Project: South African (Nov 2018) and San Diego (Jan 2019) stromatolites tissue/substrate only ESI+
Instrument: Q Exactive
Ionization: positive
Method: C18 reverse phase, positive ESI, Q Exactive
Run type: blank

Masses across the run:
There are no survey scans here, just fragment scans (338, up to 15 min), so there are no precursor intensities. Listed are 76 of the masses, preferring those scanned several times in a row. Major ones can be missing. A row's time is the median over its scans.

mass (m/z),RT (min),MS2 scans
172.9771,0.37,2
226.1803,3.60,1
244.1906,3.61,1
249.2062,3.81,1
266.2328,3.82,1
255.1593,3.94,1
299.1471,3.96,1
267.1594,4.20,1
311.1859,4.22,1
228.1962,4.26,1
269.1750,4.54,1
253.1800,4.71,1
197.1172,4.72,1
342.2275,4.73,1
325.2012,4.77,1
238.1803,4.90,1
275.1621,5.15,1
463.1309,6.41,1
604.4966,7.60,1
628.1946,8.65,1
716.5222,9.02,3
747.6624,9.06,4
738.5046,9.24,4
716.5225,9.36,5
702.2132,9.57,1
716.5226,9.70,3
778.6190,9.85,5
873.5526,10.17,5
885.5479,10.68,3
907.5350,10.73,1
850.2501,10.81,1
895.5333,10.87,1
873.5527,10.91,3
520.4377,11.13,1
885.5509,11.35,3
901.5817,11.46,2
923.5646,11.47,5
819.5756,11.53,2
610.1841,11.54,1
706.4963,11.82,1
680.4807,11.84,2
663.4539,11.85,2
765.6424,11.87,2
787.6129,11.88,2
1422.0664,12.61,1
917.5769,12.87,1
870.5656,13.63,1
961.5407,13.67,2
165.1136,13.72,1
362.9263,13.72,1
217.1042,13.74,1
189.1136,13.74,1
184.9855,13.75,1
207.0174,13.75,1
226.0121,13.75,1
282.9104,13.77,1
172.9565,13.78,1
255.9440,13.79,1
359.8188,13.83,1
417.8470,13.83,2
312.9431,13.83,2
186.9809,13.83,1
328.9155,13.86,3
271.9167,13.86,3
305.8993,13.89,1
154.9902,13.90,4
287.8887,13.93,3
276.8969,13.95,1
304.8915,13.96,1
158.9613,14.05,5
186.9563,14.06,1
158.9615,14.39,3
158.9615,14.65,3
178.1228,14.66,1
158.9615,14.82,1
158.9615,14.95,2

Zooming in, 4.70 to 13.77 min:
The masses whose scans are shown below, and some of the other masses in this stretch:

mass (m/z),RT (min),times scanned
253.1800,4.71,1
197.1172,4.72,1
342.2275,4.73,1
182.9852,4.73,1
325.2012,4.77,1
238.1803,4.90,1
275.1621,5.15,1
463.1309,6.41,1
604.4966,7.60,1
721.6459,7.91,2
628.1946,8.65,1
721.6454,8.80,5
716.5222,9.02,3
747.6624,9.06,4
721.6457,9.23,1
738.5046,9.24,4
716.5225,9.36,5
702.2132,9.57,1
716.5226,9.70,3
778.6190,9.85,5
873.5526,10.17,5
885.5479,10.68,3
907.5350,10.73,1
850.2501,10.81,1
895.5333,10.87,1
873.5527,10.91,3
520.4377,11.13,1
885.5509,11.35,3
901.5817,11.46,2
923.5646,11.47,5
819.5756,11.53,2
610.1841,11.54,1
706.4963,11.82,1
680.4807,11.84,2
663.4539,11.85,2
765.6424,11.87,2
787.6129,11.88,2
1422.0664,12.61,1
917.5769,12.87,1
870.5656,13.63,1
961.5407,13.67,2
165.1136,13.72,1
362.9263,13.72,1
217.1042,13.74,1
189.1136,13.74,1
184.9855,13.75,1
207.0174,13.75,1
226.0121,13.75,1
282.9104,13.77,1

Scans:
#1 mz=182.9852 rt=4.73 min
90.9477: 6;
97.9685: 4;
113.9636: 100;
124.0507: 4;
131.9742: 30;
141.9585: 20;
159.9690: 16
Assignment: Reads as inorganic or metal-containing ion. (p = 0.80)

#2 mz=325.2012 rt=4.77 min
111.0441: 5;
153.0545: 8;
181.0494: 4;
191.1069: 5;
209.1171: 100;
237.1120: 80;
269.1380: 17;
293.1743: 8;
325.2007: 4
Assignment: Neutral losses: C4H8 to 269.1380. Ion formula probably C18H29O5+. (p = 0.84)

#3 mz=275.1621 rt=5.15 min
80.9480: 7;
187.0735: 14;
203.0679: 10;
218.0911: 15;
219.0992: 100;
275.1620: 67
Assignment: Neutral losses: C4H8 to 219.0992.

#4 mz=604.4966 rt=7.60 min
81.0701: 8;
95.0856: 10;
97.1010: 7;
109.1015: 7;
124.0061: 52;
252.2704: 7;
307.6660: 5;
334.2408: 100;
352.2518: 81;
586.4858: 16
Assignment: Neutral losses: H2O to 586.4858. Likely formula C34H69NO5S ([M+H]+, ion C34H70NO5S+). (p = 0.99). Likely class: Fatty Acyls.
Structure candidates for C34H69NO5S [M+H]+, most likely first: 2-(heptadecanoylamino)-3-hydroxyheptadecane-1-sulfonic acid, CCCCCCCCCCCCCCCCC(=O)NC(CS(=O)(=O)O)C(O)CCCCCCCCCCCCCC 16% | something else 84%

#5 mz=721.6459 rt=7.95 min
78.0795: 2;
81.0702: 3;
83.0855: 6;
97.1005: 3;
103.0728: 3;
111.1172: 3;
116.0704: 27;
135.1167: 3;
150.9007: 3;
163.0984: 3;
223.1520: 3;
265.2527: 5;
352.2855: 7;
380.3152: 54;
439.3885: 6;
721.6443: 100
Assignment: Low-mass fragments fit 135.1167 C10H15+, 116.0704 C5H10NO2+, 111.1172 C8H15+, 83.0855 C6H11+. Candidate ion formulas, none certain: C44H85N2O5+, score 0.33.

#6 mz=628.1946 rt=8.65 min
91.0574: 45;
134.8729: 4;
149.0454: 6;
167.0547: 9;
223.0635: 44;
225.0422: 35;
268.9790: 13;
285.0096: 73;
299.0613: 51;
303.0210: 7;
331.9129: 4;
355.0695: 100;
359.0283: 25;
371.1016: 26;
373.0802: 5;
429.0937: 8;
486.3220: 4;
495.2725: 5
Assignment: Reads as siloxane background ion. (p = 0.95)

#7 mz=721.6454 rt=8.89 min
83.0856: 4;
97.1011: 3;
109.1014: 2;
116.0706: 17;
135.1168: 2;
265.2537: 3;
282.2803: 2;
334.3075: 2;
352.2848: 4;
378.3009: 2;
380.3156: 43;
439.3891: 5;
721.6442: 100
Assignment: Low-mass fragments fit 116.0706 C5H10NO2+, 97.1011 C7H13+, 83.0856 C6H11+. Candidate ion formulas, none certain: C44H85N2O5+, score 0.19.

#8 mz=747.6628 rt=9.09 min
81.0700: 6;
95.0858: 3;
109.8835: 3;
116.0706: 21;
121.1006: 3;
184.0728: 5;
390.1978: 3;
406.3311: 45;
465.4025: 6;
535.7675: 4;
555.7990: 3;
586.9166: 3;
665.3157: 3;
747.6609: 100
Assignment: Low-mass fragments fit 121.1006 C9H13+, 116.0706 C5H10NO2+, 95.0858 C7H11+, 81.0700 C6H9+.

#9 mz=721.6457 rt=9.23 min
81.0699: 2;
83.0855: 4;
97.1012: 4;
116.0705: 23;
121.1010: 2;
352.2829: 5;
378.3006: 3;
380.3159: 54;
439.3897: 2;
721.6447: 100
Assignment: Low-mass fragments fit 116.0705 C5H10NO2+, 97.1012 C7H13+, 83.0855 C6H11+. Candidate ion formulas, none certain: C44H85N2O5+, score 0.15.

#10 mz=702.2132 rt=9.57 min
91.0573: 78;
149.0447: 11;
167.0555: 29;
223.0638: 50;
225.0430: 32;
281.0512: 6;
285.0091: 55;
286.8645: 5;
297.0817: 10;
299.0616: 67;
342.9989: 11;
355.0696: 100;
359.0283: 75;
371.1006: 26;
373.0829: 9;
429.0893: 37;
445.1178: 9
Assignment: Reads as siloxane background ion. (p = 0.95)

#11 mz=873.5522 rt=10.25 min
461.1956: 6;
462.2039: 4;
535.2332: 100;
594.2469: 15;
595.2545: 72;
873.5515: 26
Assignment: Likely formula C54H72N4O6 ([M+H]+, ion C54H73N4O6+). (p = 0.83) Likely class: Tetrapyrroles and derivatives.

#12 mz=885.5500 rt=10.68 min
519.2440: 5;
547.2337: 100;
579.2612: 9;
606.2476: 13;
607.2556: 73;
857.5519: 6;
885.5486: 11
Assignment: Tentatively Pheophytin-b, C=Cc1c(C)c2cc3nc(c4c5[nH]c(cc6nc(cc1[nH]2)C(C=O)=C6CC)c(C)c5C(=O)C4C(=O)OC)C(CCC(=O)OCC=C(C)CCCC(C)CCCC(C)CCCC(C)C)C3C or a related isomer (C55H72N4O6, [M+H]+). (p = 0.65) Likely class: Tetrapyrroles and derivatives.

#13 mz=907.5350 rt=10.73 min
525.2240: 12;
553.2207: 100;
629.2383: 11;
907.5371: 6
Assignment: Comes out with scan 12, and the two masses fit one molecule, C55H72N4O6, as [M+H]+ there and [M+Na]+ here. So this ion is probably C55H72N4NaO6+.

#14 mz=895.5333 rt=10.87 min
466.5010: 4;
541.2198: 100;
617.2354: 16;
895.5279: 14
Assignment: Likely formula C54H72N4O6 ([M+Na]+, ion C54H72N4NaO6+). (p = 0.76) Likely class: Tetrapyrroles and derivatives. Another ion of the same compound would help confirm this.

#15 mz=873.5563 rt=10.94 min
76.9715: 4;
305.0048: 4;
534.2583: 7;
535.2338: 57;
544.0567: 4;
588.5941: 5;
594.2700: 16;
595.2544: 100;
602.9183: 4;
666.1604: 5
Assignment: Comes out with scan 14, and together they fit one molecule, C54H72N4O6, as [M+Na]+ there and [M+H]+ here. That would make the ion C54H73N4O6+.
Structure candidates for C54H72N4O6 [M+H]+, most likely first: CCC1=C(C)c2cc3[nH]c(cc4nc(c5c6[nH]c(cc1n2)c(C)c6C(=O)C5C(=O)OC)C(CCC(=O)OCC=C(C)CCCC(C)CCCC(C)CCCC(C)C)C4C)c(C)c3C=O 12% | something else 88%

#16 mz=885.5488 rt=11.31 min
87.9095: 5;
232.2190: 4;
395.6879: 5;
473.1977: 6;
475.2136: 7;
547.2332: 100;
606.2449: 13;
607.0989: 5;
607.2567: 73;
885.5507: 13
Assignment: Tentatively Pheophytin-b, C=Cc1c(C)c2cc3nc(c4c5[nH]c(cc6nc(cc1[nH]2)C(C=O)=C6CC)c(C)c5C(=O)C4C(=O)OC)C(CCC(=O)OCC=C(C)CCCC(C)CCCC(C)CCCC(C)C)C3C or a related isomer (C55H72N4O6, [M+H]+). (p = 0.64) Likely class: Tetrapyrroles and derivatives.

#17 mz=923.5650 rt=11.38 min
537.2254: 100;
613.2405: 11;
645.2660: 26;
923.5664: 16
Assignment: Likely formula C56H76N4O6 ([M+Na]+, ion C56H76N4NaO6+). (p = 0.84) Likely class: Tetrapyrroles and derivatives. Another ion of the same compound would help confirm this.

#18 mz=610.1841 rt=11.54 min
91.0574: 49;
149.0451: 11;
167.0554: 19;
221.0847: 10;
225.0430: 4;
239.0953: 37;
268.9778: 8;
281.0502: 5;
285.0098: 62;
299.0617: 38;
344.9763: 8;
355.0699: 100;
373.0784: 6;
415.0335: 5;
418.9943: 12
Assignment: Reads as siloxane background ion. (p = 0.95)

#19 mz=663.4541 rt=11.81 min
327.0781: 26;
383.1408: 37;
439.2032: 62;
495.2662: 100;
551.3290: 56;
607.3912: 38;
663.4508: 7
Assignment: [M+H]+, C42H63O4P, CC(C)(C)c1ccc(OP(=O)(Oc2ccc(C(C)(C)C)cc2C(C)(C)C)Oc2ccc(C(C)(C)C)cc2C(C)(C)C)c(C(C)(C)C)c1, Tris(2,4-di-tert-butylphenyl)phosphate [level 2]. (Organic phosphoric acids and derivatives)

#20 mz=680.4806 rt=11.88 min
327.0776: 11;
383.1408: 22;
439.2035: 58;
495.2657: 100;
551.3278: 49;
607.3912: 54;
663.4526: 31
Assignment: Comes out with scan 19, and the two masses fit one molecule, C42H63O4P, as [M+H]+ there and [M+NH4]+ here. Neutral losses: NH3 to 663.4526. [M+NH4]+ of C42H63O4P, probably Tris(2,4-di-tert-butylphenyl)phosphate, CC(C)(C)c1ccc(OP(=O)(Oc2ccc(C(C)(C)C)cc2C(C)(C)C)Oc2ccc(C(C)(C)C)cc2C(C)(C)C)c(C(C)(C)C)c1. (p = 0.84). Likely class: Organic phosphoric acids and derivatives.
Structure candidates for C42H63O4P [M+NH4]+, most likely first: Tris(2,4-di-tert-butylphenyl)phosphate, CC(C)(C)c1ccc(OP(=O)(Oc2ccc(C(C)(C)C)cc2C(C)(C)C)Oc2ccc(C(C)(C)C)cc2C(C)(C)C)c(C(C)(C)C)c1 84% | something else 16%

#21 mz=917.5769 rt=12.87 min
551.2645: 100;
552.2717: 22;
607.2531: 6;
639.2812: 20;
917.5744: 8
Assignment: Ion formula probably C56H77N4O7+. (p = 0.68).
Structure candidates for C56H76N4O7 [M+H]+, most likely first: C=Cc1c(C)c2cc3nc(c4c5nc(cc6[nH]c(cc1[nH]2)c(C)c6CC)C(C)=C5C(=O)OC4(OC)C(=O)OC)C(CCC(=O)OCC=C(C)CCCC(C)CCCC(C)CCCC(C)C)C3C 17% | C=Cc1c2[nH]c(c1C)C=C1N=C(C(=C(O)C(=O)OC)C3=NC(=CC4=NC(=C2)C(C)=C4CC)C(C)=C3C(=O)OC)C(CCC(=O)OCC=C(C)CCCC(C)CCCC(C)CCCC(C)C)C1C 6% | something else 77%

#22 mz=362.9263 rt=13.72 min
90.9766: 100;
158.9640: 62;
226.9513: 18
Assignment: Reads as salt cluster ion. (p = 0.94)

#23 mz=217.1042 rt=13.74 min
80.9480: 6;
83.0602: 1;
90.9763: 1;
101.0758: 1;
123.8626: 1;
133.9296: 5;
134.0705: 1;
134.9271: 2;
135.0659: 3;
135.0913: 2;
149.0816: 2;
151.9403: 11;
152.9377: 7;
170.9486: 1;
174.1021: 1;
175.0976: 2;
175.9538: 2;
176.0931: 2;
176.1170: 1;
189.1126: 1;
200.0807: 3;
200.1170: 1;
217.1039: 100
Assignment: Reads as inorganic or metal-containing ion. This scan alone may not settle the call. (p = 0.76)

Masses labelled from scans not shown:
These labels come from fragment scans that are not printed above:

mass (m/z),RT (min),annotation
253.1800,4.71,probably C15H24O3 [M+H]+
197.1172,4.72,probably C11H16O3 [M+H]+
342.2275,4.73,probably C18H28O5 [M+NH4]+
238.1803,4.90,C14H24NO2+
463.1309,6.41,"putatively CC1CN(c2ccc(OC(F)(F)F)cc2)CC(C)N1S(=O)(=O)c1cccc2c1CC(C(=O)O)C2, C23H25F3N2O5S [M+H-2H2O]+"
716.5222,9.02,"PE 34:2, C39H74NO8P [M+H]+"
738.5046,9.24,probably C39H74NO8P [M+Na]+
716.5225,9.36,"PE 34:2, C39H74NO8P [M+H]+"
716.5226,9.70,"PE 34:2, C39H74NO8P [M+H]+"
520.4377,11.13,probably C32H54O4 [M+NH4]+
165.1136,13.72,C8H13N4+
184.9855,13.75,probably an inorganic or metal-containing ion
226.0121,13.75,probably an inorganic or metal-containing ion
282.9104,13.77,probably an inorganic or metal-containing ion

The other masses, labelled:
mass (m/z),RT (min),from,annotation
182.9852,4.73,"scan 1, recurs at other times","probably an inorganic or metal-containing ion (perhaps background, or a peak's tail)"
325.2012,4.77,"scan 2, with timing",probably [M+H]+ of the molecule that gives 342.2275 (C18H28O5)
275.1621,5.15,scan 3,unknown
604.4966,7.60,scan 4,probably C34H69NO5S [M+H]+
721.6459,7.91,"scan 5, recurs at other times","unknown (perhaps background, or a peak's tail)"
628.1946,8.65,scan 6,probably a siloxane background ion
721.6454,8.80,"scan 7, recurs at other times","unknown (perhaps background, or a peak's tail)"
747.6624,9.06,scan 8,unknown
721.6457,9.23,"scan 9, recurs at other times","unknown (perhaps background, or a peak's tail)"
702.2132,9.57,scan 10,probably a siloxane background ion
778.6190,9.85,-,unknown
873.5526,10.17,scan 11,probably C54H72N4O6 [M+H]+
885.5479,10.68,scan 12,"tentatively Pheophytin-b or an isomer, C55H72N4O6 [M+H]+"
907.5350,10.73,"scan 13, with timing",probably [M+Na]+ of the molecule that gives 885.5479 (tentatively Pheophytin-b or an isomer)
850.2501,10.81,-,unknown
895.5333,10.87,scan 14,probably C54H72N4O6 [M+Na]+
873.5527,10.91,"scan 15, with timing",probably [M+H]+ of the molecule that gives 895.5333 (C54H72N4O6)
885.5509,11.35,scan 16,"tentatively Pheophytin-b or an isomer, C55H72N4O6 [M+H]+"
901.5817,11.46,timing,probably [M+H]+ of the molecule that gives 923.5646 (C56H76N4O6)
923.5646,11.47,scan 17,probably C56H76N4O6 [M+Na]+
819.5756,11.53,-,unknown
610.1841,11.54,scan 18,probably a siloxane background ion
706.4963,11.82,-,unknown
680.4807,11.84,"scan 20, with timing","probably [M+NH4]+ of the molecule that gives 663.4539 (putatively Tris(2,4-di-tert-butylphenyl)phosphate), usually a lab contaminant"
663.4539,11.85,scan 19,"putatively Tris(2,4-di-tert-butylphenyl)phosphate, C42H63O4P [M+H]+, usually a lab contaminant"
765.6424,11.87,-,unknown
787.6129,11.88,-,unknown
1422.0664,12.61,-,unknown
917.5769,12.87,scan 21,tentatively C56H77N4O7+
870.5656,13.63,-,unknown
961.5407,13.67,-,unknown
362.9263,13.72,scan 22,probably a salt cluster ion
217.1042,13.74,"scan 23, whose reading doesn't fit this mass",unknown
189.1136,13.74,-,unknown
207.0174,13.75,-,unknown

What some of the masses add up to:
- At 4.73 min, 2 masses probably come from one molecule, C18H28O5: 342.2275 [M+NH4]+ and 325.2012 [M+H]+.
- At 10.68 min, 2 masses probably come from one molecule, tentatively Pheophytin-b or an isomer (C55H72N4O6): 885.5479 [M+H]+ and 907.5350 [M+Na]+.
- At 10.87 min, 2 masses probably come from one molecule, C54H72N4O6: 895.5333 [M+Na]+ and 873.5527 [M+H]+.
- At 11.47 min, 2 masses probably come from one molecule, C56H76N4O6: 923.5646 [M+Na]+ and 901.5817 [M+H]+.
- At 11.85 min, 2 masses probably come from one molecule, putatively Tris(2,4-di-tert-butylphenyl)phosphate (C42H63O4P), usually a lab contaminant: 663.4539 [M+H]+ and 680.4807 [M+NH4]+.